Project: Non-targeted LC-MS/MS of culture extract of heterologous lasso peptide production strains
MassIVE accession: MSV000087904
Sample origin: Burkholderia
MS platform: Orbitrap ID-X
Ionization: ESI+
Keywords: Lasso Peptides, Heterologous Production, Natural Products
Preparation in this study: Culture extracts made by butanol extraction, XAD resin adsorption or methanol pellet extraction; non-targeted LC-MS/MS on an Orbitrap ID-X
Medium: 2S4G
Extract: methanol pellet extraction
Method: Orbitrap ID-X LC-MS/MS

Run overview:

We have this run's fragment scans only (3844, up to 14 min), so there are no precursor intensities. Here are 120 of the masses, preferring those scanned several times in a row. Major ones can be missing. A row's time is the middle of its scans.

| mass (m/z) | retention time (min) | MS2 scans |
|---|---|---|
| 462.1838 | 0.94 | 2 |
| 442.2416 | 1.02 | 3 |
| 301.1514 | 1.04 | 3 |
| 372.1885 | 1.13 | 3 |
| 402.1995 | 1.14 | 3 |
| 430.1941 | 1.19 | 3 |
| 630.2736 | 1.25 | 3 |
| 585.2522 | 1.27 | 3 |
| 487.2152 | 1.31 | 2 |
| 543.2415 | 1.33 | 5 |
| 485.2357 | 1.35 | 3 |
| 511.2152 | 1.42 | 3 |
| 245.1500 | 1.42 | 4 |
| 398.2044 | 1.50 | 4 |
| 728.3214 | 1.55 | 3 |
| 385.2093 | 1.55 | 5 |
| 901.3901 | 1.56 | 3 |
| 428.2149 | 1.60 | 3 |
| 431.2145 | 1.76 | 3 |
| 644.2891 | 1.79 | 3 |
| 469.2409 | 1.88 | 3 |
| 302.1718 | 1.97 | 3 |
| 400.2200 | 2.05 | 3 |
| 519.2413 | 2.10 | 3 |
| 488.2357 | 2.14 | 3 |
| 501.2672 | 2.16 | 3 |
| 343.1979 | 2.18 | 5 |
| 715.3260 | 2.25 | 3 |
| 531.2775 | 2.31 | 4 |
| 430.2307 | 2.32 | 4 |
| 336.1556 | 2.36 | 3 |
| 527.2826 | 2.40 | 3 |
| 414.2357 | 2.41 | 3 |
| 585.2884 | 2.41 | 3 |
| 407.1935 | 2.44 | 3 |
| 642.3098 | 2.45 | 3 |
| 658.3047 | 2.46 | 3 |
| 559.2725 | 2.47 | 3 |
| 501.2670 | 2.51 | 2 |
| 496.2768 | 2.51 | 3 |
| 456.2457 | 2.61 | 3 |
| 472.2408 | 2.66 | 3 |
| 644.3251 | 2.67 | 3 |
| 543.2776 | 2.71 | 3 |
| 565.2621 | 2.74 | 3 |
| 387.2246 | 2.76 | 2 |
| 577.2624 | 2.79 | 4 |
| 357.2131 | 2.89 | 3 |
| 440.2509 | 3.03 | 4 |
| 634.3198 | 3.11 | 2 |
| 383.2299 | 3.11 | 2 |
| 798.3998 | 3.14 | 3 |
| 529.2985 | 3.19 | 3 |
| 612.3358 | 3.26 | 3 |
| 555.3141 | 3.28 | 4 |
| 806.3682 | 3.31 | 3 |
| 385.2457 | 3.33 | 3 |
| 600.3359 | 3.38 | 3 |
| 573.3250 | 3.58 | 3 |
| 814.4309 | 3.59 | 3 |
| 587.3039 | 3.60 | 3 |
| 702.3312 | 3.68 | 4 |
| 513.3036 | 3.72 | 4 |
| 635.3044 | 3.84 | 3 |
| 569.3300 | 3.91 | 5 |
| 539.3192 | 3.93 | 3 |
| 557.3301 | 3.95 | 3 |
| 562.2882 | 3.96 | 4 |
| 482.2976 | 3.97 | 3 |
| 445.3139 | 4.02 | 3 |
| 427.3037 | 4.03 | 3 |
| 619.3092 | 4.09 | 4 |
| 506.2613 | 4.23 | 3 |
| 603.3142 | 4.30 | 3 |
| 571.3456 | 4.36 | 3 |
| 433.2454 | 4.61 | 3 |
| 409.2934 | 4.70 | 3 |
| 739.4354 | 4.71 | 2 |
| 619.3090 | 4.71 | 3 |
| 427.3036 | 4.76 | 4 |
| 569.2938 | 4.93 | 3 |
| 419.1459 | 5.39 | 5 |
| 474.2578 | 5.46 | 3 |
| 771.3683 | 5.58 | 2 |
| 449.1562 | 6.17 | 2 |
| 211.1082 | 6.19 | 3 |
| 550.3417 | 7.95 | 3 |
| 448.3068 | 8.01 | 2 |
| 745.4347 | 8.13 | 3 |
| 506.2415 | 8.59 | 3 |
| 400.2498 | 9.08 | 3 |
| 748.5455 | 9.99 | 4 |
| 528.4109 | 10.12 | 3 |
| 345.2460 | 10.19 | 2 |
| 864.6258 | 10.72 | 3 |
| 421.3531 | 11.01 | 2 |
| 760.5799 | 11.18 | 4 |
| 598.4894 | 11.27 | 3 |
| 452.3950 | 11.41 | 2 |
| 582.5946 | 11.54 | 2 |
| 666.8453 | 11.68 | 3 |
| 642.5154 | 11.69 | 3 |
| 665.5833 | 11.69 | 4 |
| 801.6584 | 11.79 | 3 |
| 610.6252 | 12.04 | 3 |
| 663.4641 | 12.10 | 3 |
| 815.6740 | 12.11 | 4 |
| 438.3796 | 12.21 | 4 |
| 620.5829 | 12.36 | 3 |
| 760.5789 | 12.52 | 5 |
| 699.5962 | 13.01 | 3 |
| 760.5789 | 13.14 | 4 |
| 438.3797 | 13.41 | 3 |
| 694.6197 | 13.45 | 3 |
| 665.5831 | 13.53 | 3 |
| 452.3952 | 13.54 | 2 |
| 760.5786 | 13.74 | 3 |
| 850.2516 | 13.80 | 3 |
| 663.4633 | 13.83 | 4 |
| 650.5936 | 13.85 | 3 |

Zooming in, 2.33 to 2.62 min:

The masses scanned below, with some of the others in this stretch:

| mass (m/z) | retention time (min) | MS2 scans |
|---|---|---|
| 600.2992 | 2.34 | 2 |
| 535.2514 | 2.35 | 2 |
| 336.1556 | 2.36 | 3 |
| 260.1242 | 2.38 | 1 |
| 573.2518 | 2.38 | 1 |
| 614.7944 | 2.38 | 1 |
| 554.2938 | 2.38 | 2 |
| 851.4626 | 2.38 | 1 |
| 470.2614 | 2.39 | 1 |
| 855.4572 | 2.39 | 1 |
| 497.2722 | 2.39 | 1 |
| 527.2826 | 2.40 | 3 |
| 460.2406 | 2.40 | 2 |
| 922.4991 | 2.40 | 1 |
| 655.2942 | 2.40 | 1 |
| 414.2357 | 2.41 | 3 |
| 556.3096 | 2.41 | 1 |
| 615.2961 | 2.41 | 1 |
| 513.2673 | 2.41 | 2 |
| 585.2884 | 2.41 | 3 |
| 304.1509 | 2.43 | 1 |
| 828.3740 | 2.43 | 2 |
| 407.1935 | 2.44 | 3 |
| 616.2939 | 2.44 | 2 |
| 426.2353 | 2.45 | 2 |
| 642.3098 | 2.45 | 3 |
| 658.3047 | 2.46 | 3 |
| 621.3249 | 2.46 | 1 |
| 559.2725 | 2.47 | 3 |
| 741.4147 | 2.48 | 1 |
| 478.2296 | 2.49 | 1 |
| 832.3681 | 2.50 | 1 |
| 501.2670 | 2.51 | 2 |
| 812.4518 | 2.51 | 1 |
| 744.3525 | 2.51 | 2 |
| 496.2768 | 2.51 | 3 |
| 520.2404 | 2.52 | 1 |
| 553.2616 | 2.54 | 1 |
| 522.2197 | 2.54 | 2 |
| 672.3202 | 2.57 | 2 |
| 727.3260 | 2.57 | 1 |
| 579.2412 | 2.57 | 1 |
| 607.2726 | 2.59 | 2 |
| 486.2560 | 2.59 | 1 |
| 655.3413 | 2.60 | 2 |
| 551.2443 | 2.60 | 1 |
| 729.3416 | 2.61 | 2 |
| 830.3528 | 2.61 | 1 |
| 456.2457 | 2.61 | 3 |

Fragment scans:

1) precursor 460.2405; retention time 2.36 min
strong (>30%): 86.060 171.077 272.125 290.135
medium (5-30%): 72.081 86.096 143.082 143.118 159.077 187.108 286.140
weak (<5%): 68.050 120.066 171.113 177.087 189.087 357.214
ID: Ion C19H34N5O8+, likely [M+H]+ of C19H33N5O8; structure open. Likely class: Carboxylic acids and derivatives.
Peak formulas, by exact mass:
68.050 C4H6N+
72.081 C4H10N+
86.060 C4H8NO+
86.096 C5H12N+
143.082 C6H11N2O2+
143.118 C7H15N2O+
159.077 C6H11N2O3+
171.077 C7H11N2O3+
177.087 C6H13N2O4+
187.108 C8H15N2O3+
272.125 C11H18N3O5+
286.140 C12H20N3O5+
290.135 C11H20N3O6+

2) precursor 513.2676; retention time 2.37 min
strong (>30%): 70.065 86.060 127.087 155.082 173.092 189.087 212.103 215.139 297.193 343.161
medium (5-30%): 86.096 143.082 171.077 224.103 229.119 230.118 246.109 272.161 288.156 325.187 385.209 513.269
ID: Ion C22H37N6O8+, likely [M+H]+ of C22H36N6O8; structure open. A better scan would help confirm this.
Chance of each structure for C22H36N6O8 [M+H]+:
CC(C)C(NC(=O)C1CCCN1C(=O)CN)C(=O)NCC(=O)N1CCCC1C(=O)NC(CO)C(=O)O (0.09)
CC(NC(=O)C1CC(O)CN1C(=O)CNC(=O)C(NC(=O)C1CCCN1C(=O)CN)C(C)C)C(=O)O (in silico) (0.06)
other (0.85)
Peak formulas, by exact mass:
70.065 C4H8N+
86.060 C4H8NO+
86.096 C5H12N+
127.087 C6H11N2O+
143.082 C6H11N2O2+
155.082 C7H11N2O2+
171.077 C7H11N2O3+
173.092 C7H13N2O3+
189.087 C7H13N2O4+
212.103 C9H14N3O3+
215.139 C10H19N2O3+
224.103 C10H14N3O3+
230.118 C14H16NO2+
246.109 C9H16N3O5+
272.161 C12H22N3O4+
288.156 C12H22N3O5+
297.193 C14H25N4O3+
325.187 C15H25N4O4+
343.161 C14H23N4O6+
385.209 C17H29N4O6+
513.269 C22H37N6O8+ (precursor)

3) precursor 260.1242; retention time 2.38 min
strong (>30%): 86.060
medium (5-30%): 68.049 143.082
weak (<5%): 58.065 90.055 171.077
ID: The ion is C10H18N3O5+. Likely class: Carboxylic acids and derivatives.
Peak formulas, by exact mass:
68.049 C4H6N+
86.060 C4H8NO+
143.082 C6H11N2O2+
171.077 C7H11N2O3+ (loss of C3H7NO2)

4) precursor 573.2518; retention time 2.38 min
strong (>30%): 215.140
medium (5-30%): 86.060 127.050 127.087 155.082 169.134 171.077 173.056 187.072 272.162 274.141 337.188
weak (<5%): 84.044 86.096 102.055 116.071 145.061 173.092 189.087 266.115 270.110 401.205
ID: By mass alone: 173.056 C6H9N2O4+, 171.077 C7H11N2O3+, 169.134 C9H17N2O+, 155.082 C7H11N2O2+, 127.087 C6H11N2O+, 127.050 C5H7N2O2+, 86.060 C4H8NO+. Tentative formulas, best first: C22H41N2O15+ 0.15.

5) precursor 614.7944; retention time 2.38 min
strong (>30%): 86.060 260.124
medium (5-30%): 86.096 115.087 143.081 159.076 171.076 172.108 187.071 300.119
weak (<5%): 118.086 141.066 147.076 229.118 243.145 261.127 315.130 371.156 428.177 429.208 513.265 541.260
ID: By mass alone: 172.108 C7H14N3O2+, 171.076 C7H11N2O3+, 159.076 C6H11N2O3+, 143.081 C6H11N2O2+, 115.087 C5H11N2O+, 86.096 C5H12N+, 86.060 C4H8NO+.

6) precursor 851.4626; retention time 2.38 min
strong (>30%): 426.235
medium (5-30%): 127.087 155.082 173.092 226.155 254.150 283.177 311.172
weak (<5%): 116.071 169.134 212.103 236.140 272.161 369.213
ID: Tentatively CC(C)C(NC(=O)C1CCCN1C(=O)CN)C(=O)NCC(=O)N1CCCC1C(=O)O or a related isomer (C19H31N5O6, [2M+H]+). This ion alone may not settle the call.
Peak formulas, by exact mass:
116.071 C5H10NO2+
127.087 C6H11N2O+
155.082 C7H11N2O2+
173.092 C7H13N2O3+
226.155 C11H20N3O2+
236.140 C12H18N3O2+
254.150 C12H20N3O3+
283.177 C13H23N4O3+

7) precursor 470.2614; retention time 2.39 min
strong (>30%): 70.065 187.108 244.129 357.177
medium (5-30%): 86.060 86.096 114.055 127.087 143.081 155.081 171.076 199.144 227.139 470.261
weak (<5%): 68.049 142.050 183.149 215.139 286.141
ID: Ion C21H36N5O7+, likely [M+H]+ of C21H35N5O7; structure open.
Peak formulas, by exact mass:
70.065 C4H8N+
86.060 C4H8NO+
86.096 C5H12N+
114.055 C5H8NO2+
127.087 C6H11N2O+
143.081 C6H11N2O2+
155.081 C7H11N2O2+
171.076 C7H11N2O3+
187.108 C8H15N2O3+
199.144 C10H19N2O2+
227.139 C11H19N2O3+
244.129 C10H18N3O4+
357.177 C15H25N4O6+
470.261 C21H36N5O7+ (precursor)

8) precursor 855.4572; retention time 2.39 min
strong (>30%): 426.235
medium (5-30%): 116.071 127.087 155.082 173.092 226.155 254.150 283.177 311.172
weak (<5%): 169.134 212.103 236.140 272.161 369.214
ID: By mass alone: 173.092 C7H13N2O3+, 155.082 C7H11N2O2+, 127.087 C6H11N2O+, 116.071 C5H10NO2+.

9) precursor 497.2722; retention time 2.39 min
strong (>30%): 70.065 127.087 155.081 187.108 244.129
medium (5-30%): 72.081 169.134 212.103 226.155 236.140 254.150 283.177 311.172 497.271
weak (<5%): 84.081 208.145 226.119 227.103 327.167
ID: Ion C22H37N6O7+, likely [M+H]+ of C22H36N6O7; structure open.
Chance of each structure for C22H36N6O7 [M+H]+:
CC(NC(=O)C1CCCN1C(=O)CNC(=O)C(NC(=O)C1CCCN1C(=O)CN)C(C)C)C(=O)O (0.62)
other (0.38)
Peak formulas, by exact mass:
70.065 C4H8N+
72.081 C4H10N+
127.087 C6H11N2O+
155.081 C7H11N2O2+
169.134 C9H17N2O+
187.108 C8H15N2O3+
212.103 C9H14N3O3+
226.155 C11H20N3O2+
236.140 C12H18N3O2+
244.129 C10H18N3O4+
254.150 C12H20N3O3+
283.177 C13H23N4O3+
311.172 C14H23N4O4+
497.271 C22H37N6O7+ (precursor)

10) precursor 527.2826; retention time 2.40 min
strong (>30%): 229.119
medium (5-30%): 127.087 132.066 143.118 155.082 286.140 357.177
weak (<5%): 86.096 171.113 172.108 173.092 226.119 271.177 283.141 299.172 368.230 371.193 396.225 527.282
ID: Ion C23H39N6O8+, likely [M+H]+ of C23H38N6O8; structure open. Likely class: Polypeptides.
Chance of each structure for C23H38N6O8 [M+H]+:
CC(C)CC(NC(=O)CN)C(=O)NC(C)C(=O)NCC(=O)N1CCCC1C(=O)N1C(O)CCC1C(=O)O (0.09)
CC(C)CC(NC(=O)CN)C(=O)NC(C)C(=O)NCC(=O)N1CCCC1C(=O)N1CC(O)CC1C(=O)O (in silico) (0.05)
other (0.86)
Peak formulas, by exact mass:
86.096 C5H12N+
127.087 C6H11N2O+
132.066 C5H10NO3+
143.118 C7H15N2O+
155.082 C7H11N2O2+
229.119 C10H17N2O4+
286.140 C12H20N3O5+
357.177 C15H25N4O6+
527.282 C23H39N6O8+ (precursor)

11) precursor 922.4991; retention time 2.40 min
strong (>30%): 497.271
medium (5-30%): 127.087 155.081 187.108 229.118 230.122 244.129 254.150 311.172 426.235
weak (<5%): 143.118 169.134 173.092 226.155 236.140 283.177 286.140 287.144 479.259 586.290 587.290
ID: By mass alone: 155.081 C7H11N2O2+, 127.087 C6H11N2O+.

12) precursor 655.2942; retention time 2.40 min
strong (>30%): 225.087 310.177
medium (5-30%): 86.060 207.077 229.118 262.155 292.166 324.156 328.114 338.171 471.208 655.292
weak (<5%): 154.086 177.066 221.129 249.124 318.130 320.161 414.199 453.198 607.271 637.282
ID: Ion formula probably C28H43N6O12+.
Peak formulas, by exact mass:
86.060 C4H8NO+
207.077 C10H11N2O3+
225.087 C10H13N2O4+
229.118 C10H17N2O4+
262.155 C14H20N3O2+
292.166 C15H22N3O3+
310.177 C15H24N3O4+
324.156 C15H22N3O5+
328.114 C13H18N3O7+
338.171 C16H24N3O5+
471.208 C20H31N4O9+
637.282 C28H41N6O11+ (loss of H2O)
655.292 C28H43N6O12+ (precursor)

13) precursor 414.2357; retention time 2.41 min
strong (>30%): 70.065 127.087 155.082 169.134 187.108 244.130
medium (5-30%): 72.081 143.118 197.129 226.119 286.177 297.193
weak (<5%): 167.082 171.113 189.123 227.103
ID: Tentatively CC(N)C(=O)NC(C(=O)NCC(=O)N1CCCC1C(=O)NC(C)C(=O)O)C(C)C or a related isomer (C18H31N5O6, [M+H]+).
Chance of each structure for C18H31N5O6 [M+H]+:
CC(N)C(=O)NC(C(=O)NCC(=O)N1CCCC1C(=O)NC(C)C(=O)O)C(C)C (0.39)
CC(NC(=O)C1CCCN1C(=O)CNC(=O)C(C)NC(=O)C(N)C(C)C)C(=O)O (in silico) (0.03)
other (0.58)
Peak formulas, by exact mass:
70.065 C4H8N+
72.081 C4H10N+
127.087 C6H11N2O+
143.118 C7H15N2O+
155.082 C7H11N2O2+
169.134 C9H17N2O+
171.113 C8H15N2O2+
187.108 C8H15N2O3+
197.129 C10H17N2O2+
226.119 C10H16N3O3+
244.130 C10H18N3O4+
286.177 C13H24N3O4+
297.193 C14H25N4O3+

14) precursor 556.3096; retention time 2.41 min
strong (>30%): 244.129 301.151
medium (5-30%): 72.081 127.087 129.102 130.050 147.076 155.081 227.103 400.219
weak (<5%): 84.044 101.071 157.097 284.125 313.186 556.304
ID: Ion C24H42N7O8+, likely [M+H]+ of C24H41N7O8; structure open.
Peak formulas, by exact mass:
72.081 C4H10N+
127.087 C6H11N2O+
129.102 C6H13N2O+
130.050 C5H8NO3+
147.076 C5H11N2O3+
155.081 C7H11N2O2+
227.103 C10H15N2O4+
244.129 C10H18N3O4+
301.151 C12H21N4O5+
400.219 C17H30N5O6+
556.304 C24H42N7O8+ (precursor)

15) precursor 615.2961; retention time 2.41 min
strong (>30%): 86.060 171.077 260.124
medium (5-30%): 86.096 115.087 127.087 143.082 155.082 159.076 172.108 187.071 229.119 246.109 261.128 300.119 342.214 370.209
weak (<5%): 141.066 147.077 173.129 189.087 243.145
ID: By mass alone: 172.108 C7H14N3O2+, 171.077 C7H11N2O3+, 159.076 C6H11N2O3+, 155.082 C7H11N2O2+, 143.082 C6H11N2O2+, 127.087 C6H11N2O+, 115.087 C5H11N2O+, 86.096 C5H12N+, 86.060 C4H8NO+. Tentative formulas, best first: C21H43N8O13+ 0.14.

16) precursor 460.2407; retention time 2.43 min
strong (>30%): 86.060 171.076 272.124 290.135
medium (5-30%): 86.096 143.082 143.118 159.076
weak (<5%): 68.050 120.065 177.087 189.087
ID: Ion C19H34N5O8+, likely [M+H]+ of C19H33N5O8; structure open. Likely class: Carboxylic acids and derivatives.
Peak formulas, by exact mass:
68.050 C4H6N+
86.060 C4H8NO+
86.096 C5H12N+
143.082 C6H11N2O2+
143.118 C7H15N2O+
159.076 C6H11N2O3+
171.076 C7H11N2O3+
189.087 C7H13N2O4+
272.124 C11H18N3O5+
290.135 C11H20N3O6+

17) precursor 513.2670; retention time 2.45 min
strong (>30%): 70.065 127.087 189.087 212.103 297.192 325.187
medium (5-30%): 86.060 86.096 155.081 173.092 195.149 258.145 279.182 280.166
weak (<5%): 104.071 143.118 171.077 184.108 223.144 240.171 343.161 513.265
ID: Ion formula probably C22H37N6O8+. This ion alone may not settle the call.
Peak formulas, by exact mass:
70.065 C4H8N+
86.060 C4H8NO+
86.096 C5H12N+
127.087 C6H11N2O+
155.081 C7H11N2O2+
173.092 C7H13N2O3+
189.087 C7H13N2O4+
195.149 C11H19N2O+
212.103 C9H14N3O3+
258.145 C11H20N3O4+
279.182 C14H23N4O2+
280.166 C14H22N3O3+
297.192 C14H25N4O3+
343.161 C14H23N4O6+
513.265 C22H37N6O8+ (precursor)

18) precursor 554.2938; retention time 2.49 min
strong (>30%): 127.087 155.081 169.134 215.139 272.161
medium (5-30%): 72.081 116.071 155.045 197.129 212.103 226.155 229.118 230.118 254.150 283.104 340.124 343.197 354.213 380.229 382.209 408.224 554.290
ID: Ion formula probably C24H40N7O8+.
Chance of each structure for C24H39N7O8 [M+H]+:
CC(C)CC1NC(=O)CNC(=O)C(CCC(N)=O)NC(=O)CNC(=O)C2CCCN2C(=O)C(C(C)O)NC1=O (in silico) (0.05)
CC(NC(=O)CNC(=O)C1CCCN1C(=O)C1CCCN1C(=O)CNC(=O)CNC(=O)C(N)C(C)C)C(=O)O (0.04)
CC(C)CC(NC(=O)CNC(=O)C(N)CC(N)=O)C(=O)N1CCCC1C(=O)NCC(=O)N1CCCC1C(=O)O (0.04)
other (0.87)
Peak formulas, by exact mass:
72.081 C4H10N+
116.071 C5H10NO2+
127.087 C6H11N2O+
155.045 C6H7N2O3+
155.081 C7H11N2O2+
169.134 C9H17N2O+
197.129 C10H17N2O2+
212.103 C9H14N3O3+
215.139 C10H19N2O3+
226.155 C11H20N3O2+
229.118 C10H17N2O4+
230.118 C14H16NO2+
254.150 C12H20N3O3+
272.161 C12H22N3O4+
283.104 C11H15N4O5+
340.124 C13H18N5O6+
343.197 C15H27N4O5+
382.209 C17H28N5O5+
408.224 C19H30N5O5+
554.290 C24H40N7O8+ (precursor)

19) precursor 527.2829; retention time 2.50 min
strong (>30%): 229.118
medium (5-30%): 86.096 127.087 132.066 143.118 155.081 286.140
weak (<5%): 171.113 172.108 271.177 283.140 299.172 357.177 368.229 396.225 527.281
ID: Tentatively CC(C)CC(NC(=O)CN)C(=O)NC(C)C(=O)NCC(=O)N1CCCC1C(=O)N1C(O)CCC1C(=O)O or a related isomer (C23H38N6O8, [M+H]+). Likely class: Polypeptides.
Chance of each structure for C23H38N6O8 [M+H]+:
CC(C)CC(NC(=O)CN)C(=O)NC(C)C(=O)NCC(=O)N1CCCC1C(=O)N1C(O)CCC1C(=O)O (0.09)
CC(C)CC(NC(=O)CN)C(=O)NC(C)C(=O)NCC(=O)N1CCCC1C(=O)N1CC(O)CC1C(=O)O (in silico) (0.05)
other (0.86)
Peak formulas, by exact mass:
86.096 C5H12N+
127.087 C6H11N2O+
132.066 C5H10NO3+
143.118 C7H15N2O+
155.081 C7H11N2O2+
229.118 C10H17N2O4+
286.140 C12H20N3O5+
357.177 C15H25N4O6+
527.281 C23H39N6O8+ (precursor)

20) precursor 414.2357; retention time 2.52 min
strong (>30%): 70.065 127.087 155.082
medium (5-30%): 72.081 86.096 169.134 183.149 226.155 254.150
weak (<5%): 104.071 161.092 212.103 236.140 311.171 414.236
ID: Ion C18H32N5O6+, likely [M+H]+ of C18H31N5O6; structure open. Likely class: Polypeptides.
Chance of each structure for C18H31N5O6 [M+H]+:
CC(C)CC(NC(=O)C1CCCN1C(=O)CN)C(=O)NC(CCC(N)=O)C(=O)O (in silico) (0.13)
CCC(C)C(NC(=O)C1CCCN1C(=O)CN)C(=O)NC(CCC(N)=O)C(=O)O (in silico) (0.04)
other (0.83)
Peak formulas, by exact mass:
70.065 C4H8N+
72.081 C4H10N+
86.096 C5H12N+
127.087 C6H11N2O+
155.082 C7H11N2O2+
161.092 C6H13N2O3+
169.134 C9H17N2O+
183.149 C10H19N2O+
226.155 C11H20N3O2+
236.140 C12H18N3O2+
254.150 C12H20N3O3+
414.236 C18H32N5O6+ (precursor)

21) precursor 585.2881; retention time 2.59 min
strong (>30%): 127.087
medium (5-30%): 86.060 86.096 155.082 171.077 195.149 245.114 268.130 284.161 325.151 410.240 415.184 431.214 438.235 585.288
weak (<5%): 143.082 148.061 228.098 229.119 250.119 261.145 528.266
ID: Ion C25H41N6O10+, likely [M+H]+ of C25H40N6O10; structure open. Likely class: Polypeptides. A better scan would help confirm this.
Peak formulas, by exact mass:
86.060 C4H8NO+
86.096 C5H12N+
127.087 C6H11N2O+
143.082 C6H11N2O2+
155.082 C7H11N2O2+
171.077 C7H11N2O3+
195.149 C11H19N2O+
268.130 C12H18N3O4+
284.161 C13H22N3O4+
325.151 C14H21N4O5+
410.240 C19H32N5O5+
431.214 C18H31N4O8+
585.288 C25H41N6O10+ (precursor)

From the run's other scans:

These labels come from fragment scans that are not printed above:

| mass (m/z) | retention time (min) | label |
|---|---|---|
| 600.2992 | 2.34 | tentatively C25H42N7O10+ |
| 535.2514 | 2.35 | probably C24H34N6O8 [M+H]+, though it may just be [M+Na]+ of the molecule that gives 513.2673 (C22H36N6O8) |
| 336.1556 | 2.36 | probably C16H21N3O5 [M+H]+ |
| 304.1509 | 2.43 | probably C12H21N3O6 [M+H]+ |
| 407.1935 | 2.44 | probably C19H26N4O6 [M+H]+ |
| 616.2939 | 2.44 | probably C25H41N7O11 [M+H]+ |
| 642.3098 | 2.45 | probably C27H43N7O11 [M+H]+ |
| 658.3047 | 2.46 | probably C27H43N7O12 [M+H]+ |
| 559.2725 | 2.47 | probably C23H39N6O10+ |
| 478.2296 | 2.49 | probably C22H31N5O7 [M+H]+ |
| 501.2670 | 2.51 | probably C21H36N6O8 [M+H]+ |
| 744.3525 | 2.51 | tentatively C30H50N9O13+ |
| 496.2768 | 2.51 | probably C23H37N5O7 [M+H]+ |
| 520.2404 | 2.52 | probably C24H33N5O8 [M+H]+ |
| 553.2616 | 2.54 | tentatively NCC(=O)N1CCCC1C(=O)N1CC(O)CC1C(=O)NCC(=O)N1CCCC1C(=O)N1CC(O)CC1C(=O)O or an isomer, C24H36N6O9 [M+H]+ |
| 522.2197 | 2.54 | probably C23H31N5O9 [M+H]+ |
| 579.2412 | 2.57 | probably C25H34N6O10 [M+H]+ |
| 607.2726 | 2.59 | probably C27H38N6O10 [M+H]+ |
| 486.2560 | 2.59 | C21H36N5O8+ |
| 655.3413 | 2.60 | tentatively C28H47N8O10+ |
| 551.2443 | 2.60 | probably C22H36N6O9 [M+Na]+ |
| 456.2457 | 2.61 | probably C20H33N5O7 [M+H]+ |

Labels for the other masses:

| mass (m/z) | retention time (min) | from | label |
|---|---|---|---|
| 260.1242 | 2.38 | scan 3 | C10H18N3O5+ |
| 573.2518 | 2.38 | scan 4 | unknown |
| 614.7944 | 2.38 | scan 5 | unknown |
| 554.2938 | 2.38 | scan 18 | tentatively C24H40N7O8+ |
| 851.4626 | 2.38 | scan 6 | tentatively CC(C)C(NC(=O)C1CCCN1C(=O)CN)C(=O)NCC(=O)N1CCCC1C(=O)O or an isomer, C19H31N5O6 [2M+H]+ |
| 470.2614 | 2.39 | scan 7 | probably C21H35N5O7 [M+H]+ |
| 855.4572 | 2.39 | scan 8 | unknown |
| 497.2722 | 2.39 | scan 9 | probably C22H36N6O7 [M+H]+ |
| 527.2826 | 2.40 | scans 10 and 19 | tentatively CC(C)CC(NC(=O)CN)C(=O)NC(C)C(=O)NCC(=O)N1CCCC1C(=O)N1C(O)CCC1C(=O)O or an isomer, C23H38N6O8 [M+H]+ |
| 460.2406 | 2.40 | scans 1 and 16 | probably C19H33N5O8 [M+H]+ |
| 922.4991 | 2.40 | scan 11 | unknown |
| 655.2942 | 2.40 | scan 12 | tentatively C28H43N6O12+ |
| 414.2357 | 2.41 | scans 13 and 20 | tentatively CC(N)C(=O)NC(C(=O)NCC(=O)N1CCCC1C(=O)NC(C)C(=O)O)C(C)C or an isomer, C18H31N5O6 [M+H]+ |
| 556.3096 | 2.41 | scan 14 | probably C24H41N7O8 [M+H]+ |
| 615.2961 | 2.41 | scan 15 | unknown |
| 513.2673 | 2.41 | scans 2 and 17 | probably C22H36N6O8 [M+H]+ |
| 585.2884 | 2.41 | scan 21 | probably C25H40N6O10 [M+H]+ |
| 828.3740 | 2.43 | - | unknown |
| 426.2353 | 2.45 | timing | probably [M+H]+ of the molecule that gives 851.4626 (C19H31N5O6) |
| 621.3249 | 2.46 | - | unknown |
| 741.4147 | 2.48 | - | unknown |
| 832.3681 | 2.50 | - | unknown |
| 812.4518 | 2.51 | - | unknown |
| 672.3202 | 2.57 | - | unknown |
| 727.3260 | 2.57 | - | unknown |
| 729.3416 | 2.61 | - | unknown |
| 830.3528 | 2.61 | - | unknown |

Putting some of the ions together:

- At 2.38 min, 2 masses probably come from one molecule, tentatively CC(C)C(NC(=O)C1CCCN1C(=O)CN)C(=O)NCC(=O)N1CCCC1C(=O)O or an isomer (C19H31N5O6): 851.4626 [2M+H]+ and 426.2353 [M+H]+.